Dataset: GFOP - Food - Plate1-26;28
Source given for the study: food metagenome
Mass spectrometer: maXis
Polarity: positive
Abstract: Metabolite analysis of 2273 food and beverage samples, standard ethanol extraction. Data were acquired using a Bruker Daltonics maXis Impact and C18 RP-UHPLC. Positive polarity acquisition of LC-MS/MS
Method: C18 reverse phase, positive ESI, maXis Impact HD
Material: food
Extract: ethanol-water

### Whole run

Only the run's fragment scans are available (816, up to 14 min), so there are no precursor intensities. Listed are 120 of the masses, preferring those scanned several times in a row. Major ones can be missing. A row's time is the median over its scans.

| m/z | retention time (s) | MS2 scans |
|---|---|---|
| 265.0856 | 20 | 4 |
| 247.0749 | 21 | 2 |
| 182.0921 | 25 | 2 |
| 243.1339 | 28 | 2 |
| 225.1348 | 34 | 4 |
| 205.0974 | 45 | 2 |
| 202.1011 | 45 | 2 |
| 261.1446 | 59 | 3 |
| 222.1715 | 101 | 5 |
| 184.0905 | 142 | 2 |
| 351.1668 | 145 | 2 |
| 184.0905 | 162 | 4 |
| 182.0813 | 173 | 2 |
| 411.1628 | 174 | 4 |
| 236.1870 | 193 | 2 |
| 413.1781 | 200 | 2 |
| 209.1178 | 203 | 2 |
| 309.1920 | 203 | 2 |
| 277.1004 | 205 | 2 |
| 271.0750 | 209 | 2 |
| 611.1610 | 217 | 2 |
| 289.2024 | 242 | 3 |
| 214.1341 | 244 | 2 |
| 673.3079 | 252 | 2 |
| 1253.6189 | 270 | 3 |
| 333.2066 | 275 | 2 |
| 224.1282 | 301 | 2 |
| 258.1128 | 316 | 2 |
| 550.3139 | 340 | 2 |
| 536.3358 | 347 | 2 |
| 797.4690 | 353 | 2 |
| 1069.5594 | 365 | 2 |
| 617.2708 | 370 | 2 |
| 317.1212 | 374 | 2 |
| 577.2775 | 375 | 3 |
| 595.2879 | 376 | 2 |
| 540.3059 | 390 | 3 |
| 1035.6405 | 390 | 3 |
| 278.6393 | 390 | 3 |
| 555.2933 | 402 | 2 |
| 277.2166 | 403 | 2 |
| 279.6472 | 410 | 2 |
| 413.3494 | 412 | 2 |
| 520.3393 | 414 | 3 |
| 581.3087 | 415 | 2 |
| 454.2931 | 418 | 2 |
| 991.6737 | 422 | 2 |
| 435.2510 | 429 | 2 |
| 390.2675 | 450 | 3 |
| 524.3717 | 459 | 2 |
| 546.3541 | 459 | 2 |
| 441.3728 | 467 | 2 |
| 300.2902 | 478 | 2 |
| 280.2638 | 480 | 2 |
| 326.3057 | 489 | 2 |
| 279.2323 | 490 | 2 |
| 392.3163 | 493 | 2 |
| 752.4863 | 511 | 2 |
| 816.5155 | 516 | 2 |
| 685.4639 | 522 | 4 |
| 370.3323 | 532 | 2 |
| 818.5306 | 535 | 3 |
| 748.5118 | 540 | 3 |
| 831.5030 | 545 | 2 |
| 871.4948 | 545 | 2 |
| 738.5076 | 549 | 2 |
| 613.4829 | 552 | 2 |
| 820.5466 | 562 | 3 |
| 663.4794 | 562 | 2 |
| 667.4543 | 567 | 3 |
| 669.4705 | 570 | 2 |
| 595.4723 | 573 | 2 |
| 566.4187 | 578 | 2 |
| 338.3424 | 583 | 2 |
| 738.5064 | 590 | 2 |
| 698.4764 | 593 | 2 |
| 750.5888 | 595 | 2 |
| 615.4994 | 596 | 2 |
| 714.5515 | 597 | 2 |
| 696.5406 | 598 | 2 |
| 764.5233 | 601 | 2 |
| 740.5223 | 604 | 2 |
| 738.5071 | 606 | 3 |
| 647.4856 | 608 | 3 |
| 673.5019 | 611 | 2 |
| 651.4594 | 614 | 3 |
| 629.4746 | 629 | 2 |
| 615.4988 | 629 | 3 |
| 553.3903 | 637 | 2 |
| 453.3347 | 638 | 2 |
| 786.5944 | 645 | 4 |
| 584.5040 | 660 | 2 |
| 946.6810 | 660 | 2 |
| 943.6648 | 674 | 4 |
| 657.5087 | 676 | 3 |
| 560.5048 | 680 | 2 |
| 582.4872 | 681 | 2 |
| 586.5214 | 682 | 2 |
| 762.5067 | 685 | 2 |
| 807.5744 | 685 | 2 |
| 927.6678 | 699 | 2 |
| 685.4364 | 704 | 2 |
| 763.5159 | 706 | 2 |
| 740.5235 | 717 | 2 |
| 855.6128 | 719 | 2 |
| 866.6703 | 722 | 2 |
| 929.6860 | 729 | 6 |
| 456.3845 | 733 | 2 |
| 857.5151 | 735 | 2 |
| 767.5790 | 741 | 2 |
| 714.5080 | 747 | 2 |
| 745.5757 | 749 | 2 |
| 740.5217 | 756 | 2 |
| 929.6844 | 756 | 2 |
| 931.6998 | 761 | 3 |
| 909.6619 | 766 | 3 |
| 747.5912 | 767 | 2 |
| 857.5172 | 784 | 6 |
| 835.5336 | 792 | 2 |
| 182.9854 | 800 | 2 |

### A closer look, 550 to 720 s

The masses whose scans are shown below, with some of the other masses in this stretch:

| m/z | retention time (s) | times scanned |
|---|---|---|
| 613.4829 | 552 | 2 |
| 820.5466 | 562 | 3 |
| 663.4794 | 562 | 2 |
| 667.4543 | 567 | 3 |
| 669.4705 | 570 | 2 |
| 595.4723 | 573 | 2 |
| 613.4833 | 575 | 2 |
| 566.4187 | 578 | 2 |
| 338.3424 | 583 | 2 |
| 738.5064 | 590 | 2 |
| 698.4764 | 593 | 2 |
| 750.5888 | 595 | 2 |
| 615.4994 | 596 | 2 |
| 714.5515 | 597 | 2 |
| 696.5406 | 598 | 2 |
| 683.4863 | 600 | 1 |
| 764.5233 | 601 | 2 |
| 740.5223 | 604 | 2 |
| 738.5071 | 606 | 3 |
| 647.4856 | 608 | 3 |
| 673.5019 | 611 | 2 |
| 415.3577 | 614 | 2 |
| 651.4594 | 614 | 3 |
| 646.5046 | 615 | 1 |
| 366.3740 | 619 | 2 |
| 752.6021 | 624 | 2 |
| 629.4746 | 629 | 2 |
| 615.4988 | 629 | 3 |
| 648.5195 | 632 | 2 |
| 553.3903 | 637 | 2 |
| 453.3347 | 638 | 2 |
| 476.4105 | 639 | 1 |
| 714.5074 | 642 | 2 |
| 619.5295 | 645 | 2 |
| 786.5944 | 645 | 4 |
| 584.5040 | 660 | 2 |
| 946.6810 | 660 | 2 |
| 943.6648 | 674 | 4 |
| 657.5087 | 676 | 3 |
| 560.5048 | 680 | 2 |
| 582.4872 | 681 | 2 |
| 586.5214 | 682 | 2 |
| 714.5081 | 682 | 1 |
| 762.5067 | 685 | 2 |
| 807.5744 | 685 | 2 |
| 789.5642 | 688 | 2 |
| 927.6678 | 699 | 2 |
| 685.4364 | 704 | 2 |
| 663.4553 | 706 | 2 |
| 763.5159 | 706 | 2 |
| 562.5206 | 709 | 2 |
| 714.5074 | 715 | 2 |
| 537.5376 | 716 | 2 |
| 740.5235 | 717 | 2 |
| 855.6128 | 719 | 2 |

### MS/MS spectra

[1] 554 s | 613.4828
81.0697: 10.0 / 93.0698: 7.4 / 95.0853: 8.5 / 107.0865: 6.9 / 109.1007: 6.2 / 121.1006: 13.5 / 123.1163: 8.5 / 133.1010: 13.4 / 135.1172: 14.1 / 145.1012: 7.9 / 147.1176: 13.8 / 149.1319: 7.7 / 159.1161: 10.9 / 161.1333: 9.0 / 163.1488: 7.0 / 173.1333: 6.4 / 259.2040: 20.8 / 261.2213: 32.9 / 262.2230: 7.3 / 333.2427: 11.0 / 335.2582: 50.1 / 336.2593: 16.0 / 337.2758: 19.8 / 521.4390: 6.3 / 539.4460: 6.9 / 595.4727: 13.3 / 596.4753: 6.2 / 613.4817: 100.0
C39H65O5+; most likely C39H64O5 as [M+H]+. No structure assigned. Likely class: Glycerolipids.
Fragment ions:
m/z 81.0697 C6H9+
m/z 93.0698 C7H9+
m/z 95.0853 C7H11+
m/z 107.0865 C8H11+
m/z 109.1007 C8H13+
m/z 121.1006 C9H13+
m/z 123.1163 C9H15+
m/z 133.1010 C10H13+
m/z 135.1172 C10H15+
m/z 145.1012 C11H13+
m/z 147.1176 C11H15+
m/z 149.1319 C11H17+
m/z 159.1161 C12H15+
m/z 161.1333 C12H17+
m/z 163.1488 C12H19+
m/z 173.1333 C13H17+
m/z 261.2213 C18H29O+
m/z 333.2427 C21H33O3+
m/z 335.2582 C21H35O3+
m/z 539.4460 C36H59O3+ (C3H6O2 lost)
m/z 595.4727 C39H63O4+ (H2O lost)
m/z 613.4817 C39H65O5+ (precursor)

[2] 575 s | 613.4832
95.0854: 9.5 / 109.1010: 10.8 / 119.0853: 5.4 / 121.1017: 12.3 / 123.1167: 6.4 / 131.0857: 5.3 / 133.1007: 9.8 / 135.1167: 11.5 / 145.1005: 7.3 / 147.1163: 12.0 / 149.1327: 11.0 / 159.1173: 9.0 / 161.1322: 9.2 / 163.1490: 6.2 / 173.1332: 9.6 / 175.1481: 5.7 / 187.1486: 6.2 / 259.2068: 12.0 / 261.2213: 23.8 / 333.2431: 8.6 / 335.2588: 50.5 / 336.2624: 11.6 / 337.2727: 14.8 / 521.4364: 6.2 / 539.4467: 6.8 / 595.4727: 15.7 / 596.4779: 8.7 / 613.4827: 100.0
C39H65O5+; most likely C39H64O5 as [M+H]+. No structure assigned. Likely class: Glycerolipids.
Fragment ions:
m/z 95.0854 C7H11+
m/z 109.1010 C8H13+
m/z 119.0853 C9H11+
m/z 121.1017 C9H13+
m/z 123.1167 C9H15+
m/z 131.0857 C10H11+
m/z 133.1007 C10H13+
m/z 135.1167 C10H15+
m/z 145.1005 C11H13+
m/z 147.1163 C11H15+
m/z 149.1327 C11H17+
m/z 159.1173 C12H15+
m/z 161.1322 C12H17+
m/z 163.1490 C12H19+
m/z 173.1332 C13H17+
m/z 175.1481 C13H19+
m/z 187.1486 C14H19+
m/z 261.2213 C18H29O+
m/z 333.2431 C21H33O3+
m/z 335.2588 C21H35O3+
m/z 337.2727 C21H37O3+
m/z 521.4364 C36H57O2+ (C3H8O3 lost)
m/z 539.4467 C36H59O3+ (C3H6O2 lost)
m/z 595.4727 C39H63O4+ (H2O lost)
m/z 596.4779 C39H64O4+•
m/z 613.4827 C39H65O5+ (precursor)

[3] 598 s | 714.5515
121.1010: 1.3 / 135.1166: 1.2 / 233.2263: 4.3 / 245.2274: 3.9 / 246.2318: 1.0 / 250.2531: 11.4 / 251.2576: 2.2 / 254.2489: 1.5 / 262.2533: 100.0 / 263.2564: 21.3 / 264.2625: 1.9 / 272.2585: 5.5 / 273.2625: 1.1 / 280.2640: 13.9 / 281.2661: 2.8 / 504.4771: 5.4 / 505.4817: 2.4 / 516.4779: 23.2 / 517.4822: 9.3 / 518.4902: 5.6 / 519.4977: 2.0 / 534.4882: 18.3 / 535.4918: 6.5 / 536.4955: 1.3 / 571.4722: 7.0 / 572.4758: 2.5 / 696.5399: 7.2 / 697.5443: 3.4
A weak lead: HexCer 34:2;O3, C40H75NO9, [M+H]+.
Fragment ions:
m/z 233.2263 C17H29+
m/z 250.2531 C17H32N+
m/z 262.2533 C18H32N+
m/z 272.2585 C16H34NO2+
m/z 280.2640 C18H34NO+
m/z 504.4771 C33H62NO2+
m/z 516.4779 C34H62NO2+
m/z 534.4882 C34H64NO3+
m/z 571.4722 C37H63O4+
m/z 696.5399 C40H74NO8+ (H2O lost)

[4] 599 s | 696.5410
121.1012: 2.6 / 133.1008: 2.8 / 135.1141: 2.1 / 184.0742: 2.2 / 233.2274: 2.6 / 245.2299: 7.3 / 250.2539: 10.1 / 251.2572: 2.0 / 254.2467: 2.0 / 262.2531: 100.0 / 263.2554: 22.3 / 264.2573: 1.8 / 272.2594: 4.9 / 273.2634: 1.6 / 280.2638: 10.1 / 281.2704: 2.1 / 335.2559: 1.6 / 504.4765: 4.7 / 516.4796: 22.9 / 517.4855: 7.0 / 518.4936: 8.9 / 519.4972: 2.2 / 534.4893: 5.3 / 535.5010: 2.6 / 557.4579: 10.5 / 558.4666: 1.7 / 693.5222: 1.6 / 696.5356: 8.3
Appears at about the same time as scan 3, and the two masses fit one molecule, C40H75NO9, as [M+H]+ there and [M+H-H2O]+ here. That would make the ion C40H74NO8+.
Fragment ions:
m/z 250.2539 C17H32N+
m/z 262.2531 C18H32N+
m/z 272.2594 C16H34NO2+
m/z 280.2638 C18H34NO+
m/z 504.4765 C33H62NO2+
m/z 516.4796 C34H62NO2+
m/z 518.4936 C34H64NO2+
m/z 534.4893 C34H64NO3+
m/z 696.5356 C40H74NO8+ (precursor)

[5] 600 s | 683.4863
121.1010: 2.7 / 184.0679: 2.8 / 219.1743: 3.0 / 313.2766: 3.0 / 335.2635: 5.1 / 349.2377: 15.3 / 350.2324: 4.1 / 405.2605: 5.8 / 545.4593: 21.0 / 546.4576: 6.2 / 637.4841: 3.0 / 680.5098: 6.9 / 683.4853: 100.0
Ion formula probably C40H68NaO7+. This ion alone may not settle the call.

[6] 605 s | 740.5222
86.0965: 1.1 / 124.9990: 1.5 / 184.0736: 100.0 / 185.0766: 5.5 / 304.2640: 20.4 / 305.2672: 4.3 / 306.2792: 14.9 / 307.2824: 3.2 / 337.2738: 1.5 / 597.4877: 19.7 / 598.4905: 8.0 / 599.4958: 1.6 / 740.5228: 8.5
The ion is C41H75NO8P+. Likely class: Glycerophospholipids.
Fragment ions:
m/z 184.0736 C5H15NO4P+
m/z 304.2640 C20H34NO+
m/z 306.2792 C20H36NO+
m/z 740.5228 C41H75NO8P+ (precursor)

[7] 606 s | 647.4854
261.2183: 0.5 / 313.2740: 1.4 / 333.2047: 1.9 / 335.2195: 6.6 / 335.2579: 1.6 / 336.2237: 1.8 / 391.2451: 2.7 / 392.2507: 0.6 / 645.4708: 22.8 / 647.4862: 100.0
Ion formula probably C37H68NaO7+.

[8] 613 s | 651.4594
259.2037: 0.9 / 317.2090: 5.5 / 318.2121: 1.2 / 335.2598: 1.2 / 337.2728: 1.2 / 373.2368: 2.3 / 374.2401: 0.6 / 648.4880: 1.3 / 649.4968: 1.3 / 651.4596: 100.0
C39H64NaO6+; most likely C39H64O6 as [M+Na]+. No structure assigned.
Fragment ions:
m/z 259.2037 C16H28NaO+
m/z 317.2090 C18H30NaO3+
m/z 373.2368 C23H33O4+
m/z 651.4596 C39H64NaO6+ (precursor)

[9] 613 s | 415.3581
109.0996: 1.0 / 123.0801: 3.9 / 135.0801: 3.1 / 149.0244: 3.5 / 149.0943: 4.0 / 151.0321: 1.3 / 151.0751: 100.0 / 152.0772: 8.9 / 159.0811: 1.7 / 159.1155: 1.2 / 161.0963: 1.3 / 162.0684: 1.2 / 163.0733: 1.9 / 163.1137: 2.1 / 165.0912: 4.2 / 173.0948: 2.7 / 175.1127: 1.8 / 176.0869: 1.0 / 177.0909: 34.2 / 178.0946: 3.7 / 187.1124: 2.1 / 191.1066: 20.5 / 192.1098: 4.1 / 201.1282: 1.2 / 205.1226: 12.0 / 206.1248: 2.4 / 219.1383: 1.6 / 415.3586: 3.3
Ion formula probably C28H47O2+. Likely class: Prenol lipids.
Possible structures for C28H46O2 [M+H]+ (probability):
CC(C)=CCCC(C)CCCC(C)CCCC1(C)CCc2cc(O)c(C)c(C)c2O1: 28%
CC(C)=CCCC(C)CCCC(C)CCCC1(C)CCc2c(C)c(O)cc(C)c2O1: 13%
something else: 59%
Fragment ions:
m/z 151.0751 C9H11O2+
m/z 165.0912 C10H13O2+
m/z 177.0909 C11H13O2+
m/z 191.1066 C12H15O2+
m/z 205.1226 C13H17O2+
m/z 415.3586 C28H47O2+ (precursor)

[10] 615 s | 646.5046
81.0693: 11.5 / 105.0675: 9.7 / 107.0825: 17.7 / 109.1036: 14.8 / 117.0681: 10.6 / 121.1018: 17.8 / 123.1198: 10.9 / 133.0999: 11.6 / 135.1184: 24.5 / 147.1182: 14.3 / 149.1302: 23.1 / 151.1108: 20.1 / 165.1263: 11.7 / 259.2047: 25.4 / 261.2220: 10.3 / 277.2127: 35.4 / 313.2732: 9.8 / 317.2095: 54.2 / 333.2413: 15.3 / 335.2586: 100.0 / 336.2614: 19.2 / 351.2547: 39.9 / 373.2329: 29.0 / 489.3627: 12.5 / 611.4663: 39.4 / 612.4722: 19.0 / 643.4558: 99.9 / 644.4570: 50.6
Comes out with scan 8, and the two masses fit one molecule, C39H64O6, as [M+Na]+ there and [M+NH4]+ here. Going by this scan only: Losses from the precursor: H2O + NH3 to 611.4663. Low-mass fragments fit 121.1018 C9H13+, 81.0693 C6H9+. No confident formula. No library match.

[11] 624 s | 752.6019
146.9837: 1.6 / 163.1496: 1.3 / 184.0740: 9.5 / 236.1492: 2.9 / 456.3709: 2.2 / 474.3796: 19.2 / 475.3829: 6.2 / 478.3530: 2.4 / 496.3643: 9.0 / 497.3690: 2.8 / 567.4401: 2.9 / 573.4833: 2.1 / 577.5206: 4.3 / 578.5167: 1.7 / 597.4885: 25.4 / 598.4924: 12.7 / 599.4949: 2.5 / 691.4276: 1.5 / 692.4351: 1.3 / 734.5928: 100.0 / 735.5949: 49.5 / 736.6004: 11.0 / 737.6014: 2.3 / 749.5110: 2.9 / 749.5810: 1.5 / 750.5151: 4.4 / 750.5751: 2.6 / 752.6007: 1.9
Ion formula probably C44H82NO8+. The call may need more than this one scan.
Fragment ions:
m/z 474.3796 C26H52NO6+
m/z 496.3643 C28H50NO6+
m/z 577.5206 C37H69O4+
m/z 734.5928 C44H80NO7+ (H2O lost)
m/z 752.6007 C44H82NO8+ (precursor)

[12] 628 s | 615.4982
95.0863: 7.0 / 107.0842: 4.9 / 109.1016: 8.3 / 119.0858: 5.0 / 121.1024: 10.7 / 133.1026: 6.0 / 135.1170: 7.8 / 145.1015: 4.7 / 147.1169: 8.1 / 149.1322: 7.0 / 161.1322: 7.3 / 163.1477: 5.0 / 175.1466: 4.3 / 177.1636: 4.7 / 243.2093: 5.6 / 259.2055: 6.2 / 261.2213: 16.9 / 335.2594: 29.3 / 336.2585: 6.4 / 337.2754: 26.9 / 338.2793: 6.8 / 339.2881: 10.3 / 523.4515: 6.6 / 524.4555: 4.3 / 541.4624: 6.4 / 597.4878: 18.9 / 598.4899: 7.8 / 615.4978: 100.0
Ion formula probably C39H67O5+.
Fragment ions:
m/z 95.0863 C7H11+
m/z 109.1016 C8H13+
m/z 119.0858 C9H11+
m/z 135.1170 C10H15+
m/z 145.1015 C11H13+
m/z 147.1169 C11H15+
m/z 149.1322 C11H17+
m/z 161.1322 C12H17+
m/z 163.1477 C12H19+
m/z 177.1636 C13H21+
m/z 259.2055 C18H27O+
m/z 261.2213 C18H29O+
m/z 335.2594 C21H35O3+
m/z 339.2881 C21H39O3+
m/z 523.4515 C36H59O2+ (C3H8O3 lost)
m/z 541.4624 C36H61O3+ (C3H6O2 lost)
m/z 597.4878 C39H65O4+ (H2O lost)
m/z 615.4978 C39H67O5+ (precursor)

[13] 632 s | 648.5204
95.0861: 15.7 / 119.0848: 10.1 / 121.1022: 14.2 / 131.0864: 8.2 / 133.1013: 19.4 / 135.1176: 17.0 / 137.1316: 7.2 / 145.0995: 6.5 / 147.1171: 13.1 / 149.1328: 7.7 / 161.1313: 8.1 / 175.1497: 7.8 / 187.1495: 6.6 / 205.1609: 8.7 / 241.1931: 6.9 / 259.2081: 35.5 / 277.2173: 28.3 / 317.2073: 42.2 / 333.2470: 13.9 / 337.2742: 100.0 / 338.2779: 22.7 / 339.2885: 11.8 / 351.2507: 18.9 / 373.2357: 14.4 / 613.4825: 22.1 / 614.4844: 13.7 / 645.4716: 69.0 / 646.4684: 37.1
C39H70NO6+; most likely C39H66O6 as [M+NH4]+. No structure assigned.

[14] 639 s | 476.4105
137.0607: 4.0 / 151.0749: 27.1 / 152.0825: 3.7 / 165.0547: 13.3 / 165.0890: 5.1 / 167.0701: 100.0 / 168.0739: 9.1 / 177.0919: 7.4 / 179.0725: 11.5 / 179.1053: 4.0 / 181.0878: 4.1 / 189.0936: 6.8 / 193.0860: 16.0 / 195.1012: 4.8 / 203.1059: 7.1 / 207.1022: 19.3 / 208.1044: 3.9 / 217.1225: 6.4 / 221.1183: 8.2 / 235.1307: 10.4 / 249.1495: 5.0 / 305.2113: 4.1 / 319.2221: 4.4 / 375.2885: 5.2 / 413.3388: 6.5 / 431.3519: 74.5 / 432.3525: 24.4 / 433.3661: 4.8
Losses from the precursor: C2H7N to 431.3519. Candidate ion formulas, none certain: C30H54NO3+, score 0.80. If right, neutral C30H53NO3, [M+H]+. Assuming C30H54NO3+: fragments: 433.3661 C28H49O3+, 431.3519 C28H47O3+, 375.2885 C24H39O3+, 305.2113 C19H29O3+, 249.1495 C15H21O3+, 221.1183 C13H17O3+, 217.1225 C14H17O2+, 207.1022 C12H15O3+, 203.1059 C13H15O2+, 195.1012 C11H15O3+, 193.0860 C11H13O3+, 177.0919 C11H13O2+, 167.0701 C9H11O3+, 165.0547 C9H9O3+, 151.0749 C9H11O2+. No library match.

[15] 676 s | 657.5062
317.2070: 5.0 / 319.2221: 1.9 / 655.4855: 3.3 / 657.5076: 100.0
The ion is C39H70NaO6+. A better scan would help confirm this.

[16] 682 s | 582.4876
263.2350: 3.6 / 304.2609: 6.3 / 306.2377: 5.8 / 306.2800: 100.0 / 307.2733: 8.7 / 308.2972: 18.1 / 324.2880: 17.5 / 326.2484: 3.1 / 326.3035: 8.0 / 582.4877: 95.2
C36H65NNaO3+; most likely C36H65NO3 as [M+Na]+. No structure assigned. This ion alone may not settle the call.
Fragment ions:
m/z 304.2609 C18H35NNaO+
m/z 306.2800 C20H36NO+
m/z 324.2880 C18H39NNaO2+
m/z 582.4877 C36H65NNaO3+ (precursor)

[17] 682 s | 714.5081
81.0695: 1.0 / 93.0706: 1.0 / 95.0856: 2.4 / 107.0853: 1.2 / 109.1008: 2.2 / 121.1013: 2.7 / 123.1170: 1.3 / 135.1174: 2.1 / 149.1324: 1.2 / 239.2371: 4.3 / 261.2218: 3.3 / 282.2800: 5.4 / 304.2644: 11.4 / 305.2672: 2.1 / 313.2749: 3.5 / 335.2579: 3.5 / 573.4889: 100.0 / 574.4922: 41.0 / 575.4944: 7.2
PE 34:3, C39H72NO8P, [M+H]+; phosphatidylethanolamine by its class-specific fragments.
Fragment ions:
m/z 239.2371 C16H31O+
m/z 282.2800 C18H36NO+
m/z 304.2644 C20H34NO+
m/z 573.4889 C37H65O4+

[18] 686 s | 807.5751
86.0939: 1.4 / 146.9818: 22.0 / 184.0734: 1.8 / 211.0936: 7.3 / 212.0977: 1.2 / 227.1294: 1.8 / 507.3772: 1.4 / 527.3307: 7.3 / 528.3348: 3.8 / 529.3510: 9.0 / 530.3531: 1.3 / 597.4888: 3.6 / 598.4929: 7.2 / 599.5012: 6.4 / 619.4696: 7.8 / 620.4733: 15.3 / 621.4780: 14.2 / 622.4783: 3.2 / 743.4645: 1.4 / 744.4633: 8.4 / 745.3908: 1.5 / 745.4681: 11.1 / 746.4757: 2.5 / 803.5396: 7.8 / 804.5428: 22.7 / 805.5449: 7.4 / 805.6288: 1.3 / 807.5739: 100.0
Ion formula probably C44H82NNaO8P+. What was isolated is the M+1 isotope of that ion.

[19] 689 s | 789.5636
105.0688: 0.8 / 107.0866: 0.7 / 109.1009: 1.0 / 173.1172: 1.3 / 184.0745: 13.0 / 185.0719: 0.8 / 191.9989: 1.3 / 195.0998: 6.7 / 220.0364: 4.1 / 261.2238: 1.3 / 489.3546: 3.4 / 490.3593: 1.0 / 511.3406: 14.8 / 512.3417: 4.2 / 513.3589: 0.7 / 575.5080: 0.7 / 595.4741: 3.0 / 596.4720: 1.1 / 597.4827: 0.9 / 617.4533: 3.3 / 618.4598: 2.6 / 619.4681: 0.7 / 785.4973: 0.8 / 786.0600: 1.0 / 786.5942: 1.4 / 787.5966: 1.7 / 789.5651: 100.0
Low-mass fragments fit 173.1172 C9H17O3+, 109.1009 C8H13+. No confident formula. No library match.

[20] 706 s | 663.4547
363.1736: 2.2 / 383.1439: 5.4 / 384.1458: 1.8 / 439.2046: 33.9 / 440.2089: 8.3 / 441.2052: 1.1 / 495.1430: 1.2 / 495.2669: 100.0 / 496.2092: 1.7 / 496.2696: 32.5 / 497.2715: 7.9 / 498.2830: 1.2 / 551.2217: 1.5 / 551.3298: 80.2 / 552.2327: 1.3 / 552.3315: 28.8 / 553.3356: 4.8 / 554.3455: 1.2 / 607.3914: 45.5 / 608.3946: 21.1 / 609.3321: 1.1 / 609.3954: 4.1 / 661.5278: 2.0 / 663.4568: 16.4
[M+H]+ of Tris(2,4-di-tert-butylphenyl)phosphate (C42H63O4P); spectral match. CC(C)(C)c1cc(C(C)(C)C)ccc1OP(=O)(Oc1ccc(C(C)(C)C)cc1C(C)(C)C)Oc1ccc(C(C)(C)C)cc1C(C)(C)C. Compound class: Organic phosphoric acids and derivatives.
Fragment ions:
m/z 439.2046 C26H32O4P+
m/z 495.2669 C30H40O4P+
m/z 551.3298 C34H48O4P+
m/z 607.3914 C38H56O4P+ (C4H8 lost)
m/z 663.4568 C42H64O4P+ (precursor)

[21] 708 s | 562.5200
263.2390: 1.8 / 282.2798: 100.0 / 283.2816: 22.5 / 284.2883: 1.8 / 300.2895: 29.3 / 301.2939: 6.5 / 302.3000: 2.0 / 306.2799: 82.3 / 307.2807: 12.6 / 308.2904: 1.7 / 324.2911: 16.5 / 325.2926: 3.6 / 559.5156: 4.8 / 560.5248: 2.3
C36H68NO3+; most likely C36H67NO3 as [M+H]+. No structure assigned. Likely class: Fatty Acyls.
Possible structures for C36H67NO3 [M+H]+ (probability):
N-hexadecanoyl-N-(2-hydroxyethyl)octadeca-9,12-dienamide, CCCCCC=CCC=CCCCCCCCC(=O)N(CCO)C(=O)CCCCCCCCCCCCCCC: 21%
2-(hexadecanoylamino)ethyl (9Z,12Z)-octadeca-9,12-dienoate, CCCCCC=CCC=CCCCCCCCC(=O)OCCNC(=O)CCCCCCCCCCCCCCC: 16%
something else: 63%
Fragment ions:
m/z 282.2798 C18H36NO+
m/z 300.2895 C18H38NO2+
m/z 306.2799 C20H36NO+
m/z 324.2911 C20H38NO2+

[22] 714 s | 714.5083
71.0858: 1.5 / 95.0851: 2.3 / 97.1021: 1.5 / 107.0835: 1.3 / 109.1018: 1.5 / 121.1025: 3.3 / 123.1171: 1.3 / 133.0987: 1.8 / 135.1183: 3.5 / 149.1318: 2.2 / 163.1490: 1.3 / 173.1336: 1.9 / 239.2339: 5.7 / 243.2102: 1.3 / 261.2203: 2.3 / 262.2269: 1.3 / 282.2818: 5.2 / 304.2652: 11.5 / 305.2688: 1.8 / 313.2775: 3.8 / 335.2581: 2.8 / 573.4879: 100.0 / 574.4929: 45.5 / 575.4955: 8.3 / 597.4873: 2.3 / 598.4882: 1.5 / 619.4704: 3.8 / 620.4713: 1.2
phosphatidylethanolamine; PE 34:3; C39H72NO8P; [M+H]+. Only the total of carbons and double bonds is known.
Fragment ions:
m/z 573.4879 C37H65O4+

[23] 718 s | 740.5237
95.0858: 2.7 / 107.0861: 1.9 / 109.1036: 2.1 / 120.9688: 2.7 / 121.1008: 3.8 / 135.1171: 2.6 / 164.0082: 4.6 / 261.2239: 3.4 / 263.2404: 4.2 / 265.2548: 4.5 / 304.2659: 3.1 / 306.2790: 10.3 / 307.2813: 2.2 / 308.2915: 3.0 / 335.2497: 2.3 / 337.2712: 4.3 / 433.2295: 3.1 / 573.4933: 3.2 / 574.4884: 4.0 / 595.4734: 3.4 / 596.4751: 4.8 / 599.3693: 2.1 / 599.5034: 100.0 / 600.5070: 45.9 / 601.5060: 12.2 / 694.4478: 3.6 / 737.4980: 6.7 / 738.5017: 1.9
[M+H]+ of PE 36:4, C41H74NO8P (rule-based lipid annotation).
Fragment ions:
m/z 306.2790 C20H36NO+
m/z 599.5034 C39H67O4+

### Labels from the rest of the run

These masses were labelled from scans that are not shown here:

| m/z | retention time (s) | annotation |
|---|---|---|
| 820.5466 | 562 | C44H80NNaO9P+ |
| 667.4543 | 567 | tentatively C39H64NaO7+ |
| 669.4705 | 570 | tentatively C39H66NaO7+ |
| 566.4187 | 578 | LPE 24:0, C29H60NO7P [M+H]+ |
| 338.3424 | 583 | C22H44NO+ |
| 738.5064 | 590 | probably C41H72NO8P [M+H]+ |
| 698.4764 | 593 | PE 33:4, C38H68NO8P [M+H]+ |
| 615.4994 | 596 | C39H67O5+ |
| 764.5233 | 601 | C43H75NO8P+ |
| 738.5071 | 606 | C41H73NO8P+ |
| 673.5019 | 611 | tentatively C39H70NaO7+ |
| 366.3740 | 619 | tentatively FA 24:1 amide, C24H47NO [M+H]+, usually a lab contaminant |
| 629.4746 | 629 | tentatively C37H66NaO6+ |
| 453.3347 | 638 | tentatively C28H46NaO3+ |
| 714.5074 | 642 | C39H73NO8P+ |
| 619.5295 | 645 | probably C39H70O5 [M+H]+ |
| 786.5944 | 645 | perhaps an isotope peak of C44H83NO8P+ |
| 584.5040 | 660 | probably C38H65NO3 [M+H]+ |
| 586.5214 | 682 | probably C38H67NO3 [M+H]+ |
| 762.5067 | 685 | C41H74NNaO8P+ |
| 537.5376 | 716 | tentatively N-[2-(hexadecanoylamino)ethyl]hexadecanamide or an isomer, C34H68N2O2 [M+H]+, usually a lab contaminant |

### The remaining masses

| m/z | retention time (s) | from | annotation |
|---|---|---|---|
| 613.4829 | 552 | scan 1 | probably C39H64O5 [M+H]+ |
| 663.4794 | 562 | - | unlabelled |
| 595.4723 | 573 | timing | probably [M+H-H2O]+ of the molecule that gives 613.4833 (C39H64O5) |
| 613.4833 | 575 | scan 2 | probably C39H64O5 [M+H]+ |
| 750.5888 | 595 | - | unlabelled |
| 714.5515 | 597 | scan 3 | tentatively HexCer 34:2;O3, C40H75NO9 [M+H]+ |
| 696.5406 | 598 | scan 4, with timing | probably [M+H-H2O]+ of the molecule that gives 714.5515 (tentatively HexCer 34:2;O3) |
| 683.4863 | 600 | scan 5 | tentatively C40H68NaO7+ |
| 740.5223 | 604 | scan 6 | C41H75NO8P+ |
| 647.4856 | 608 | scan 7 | tentatively C37H68NaO7+ |
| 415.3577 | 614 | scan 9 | tentatively C28H47O2+ |
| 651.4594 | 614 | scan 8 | probably C39H64O6 [M+Na]+ |
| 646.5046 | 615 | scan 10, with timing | probably [M+NH4]+ of the molecule that gives 651.4594 (C39H64O6) |
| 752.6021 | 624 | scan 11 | tentatively C44H82NO8+ |
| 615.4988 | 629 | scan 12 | tentatively C39H67O5+ |
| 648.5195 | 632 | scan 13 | probably C39H66O6 [M+NH4]+ |
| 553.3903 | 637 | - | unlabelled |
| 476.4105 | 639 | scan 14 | unlabelled |
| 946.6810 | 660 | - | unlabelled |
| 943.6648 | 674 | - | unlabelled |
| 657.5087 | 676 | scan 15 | probably C39H70NaO6+ |
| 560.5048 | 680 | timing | probably [M+H]+ of the molecule that gives 582.4872 (C36H65NO3) |
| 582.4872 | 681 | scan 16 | probably C36H65NO3 [M+Na]+ |
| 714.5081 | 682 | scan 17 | PE 34:3, C39H72NO8P [M+H]+ |
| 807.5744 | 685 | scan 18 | perhaps an isotope peak of C44H82NNaO8P+ |
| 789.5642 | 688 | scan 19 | unlabelled |
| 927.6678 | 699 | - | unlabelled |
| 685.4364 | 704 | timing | probably [M+Na]+ of the molecule that gives 663.4553 (putatively Tris(2,4-di-tert-butylphenyl)phosphate), usually a lab contaminant |
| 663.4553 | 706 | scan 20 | putatively Tris(2,4-di-tert-butylphenyl)phosphate, C42H63O4P [M+H]+, usually a lab contaminant |
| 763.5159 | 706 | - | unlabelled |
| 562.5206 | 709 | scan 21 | probably C36H67NO3 [M+H]+ |
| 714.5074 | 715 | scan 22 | PE 34:3, C39H72NO8P [M+H]+ |
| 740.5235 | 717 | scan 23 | PE 36:4, C41H74NO8P [M+H]+ |
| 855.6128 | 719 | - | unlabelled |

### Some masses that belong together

- At 575 s, 2 masses probably come from one molecule, C39H64O5: 613.4833 [M+H]+ and 595.4723 [M+H-H2O]+.
- At 597 s, 2 masses probably come from one molecule, tentatively HexCer 34:2;O3 (C40H75NO9): 714.5515 [M+H]+ and 696.5406 [M+H-H2O]+.
- At 614 s, 2 masses probably come from one molecule, C39H64O6: 651.4594 [M+Na]+ and 646.5046 [M+NH4]+.
- At 681 s, 2 masses probably come from one molecule, C36H65NO3: 582.4872 [M+Na]+ and 560.5048 [M+H]+.
- At 706 s, 2 masses probably come from one molecule, putatively Tris(2,4-di-tert-butylphenyl)phosphate (C42H63O4P), usually a lab contaminant: 663.4553 [M+H]+ and 685.4364 [M+Na]+.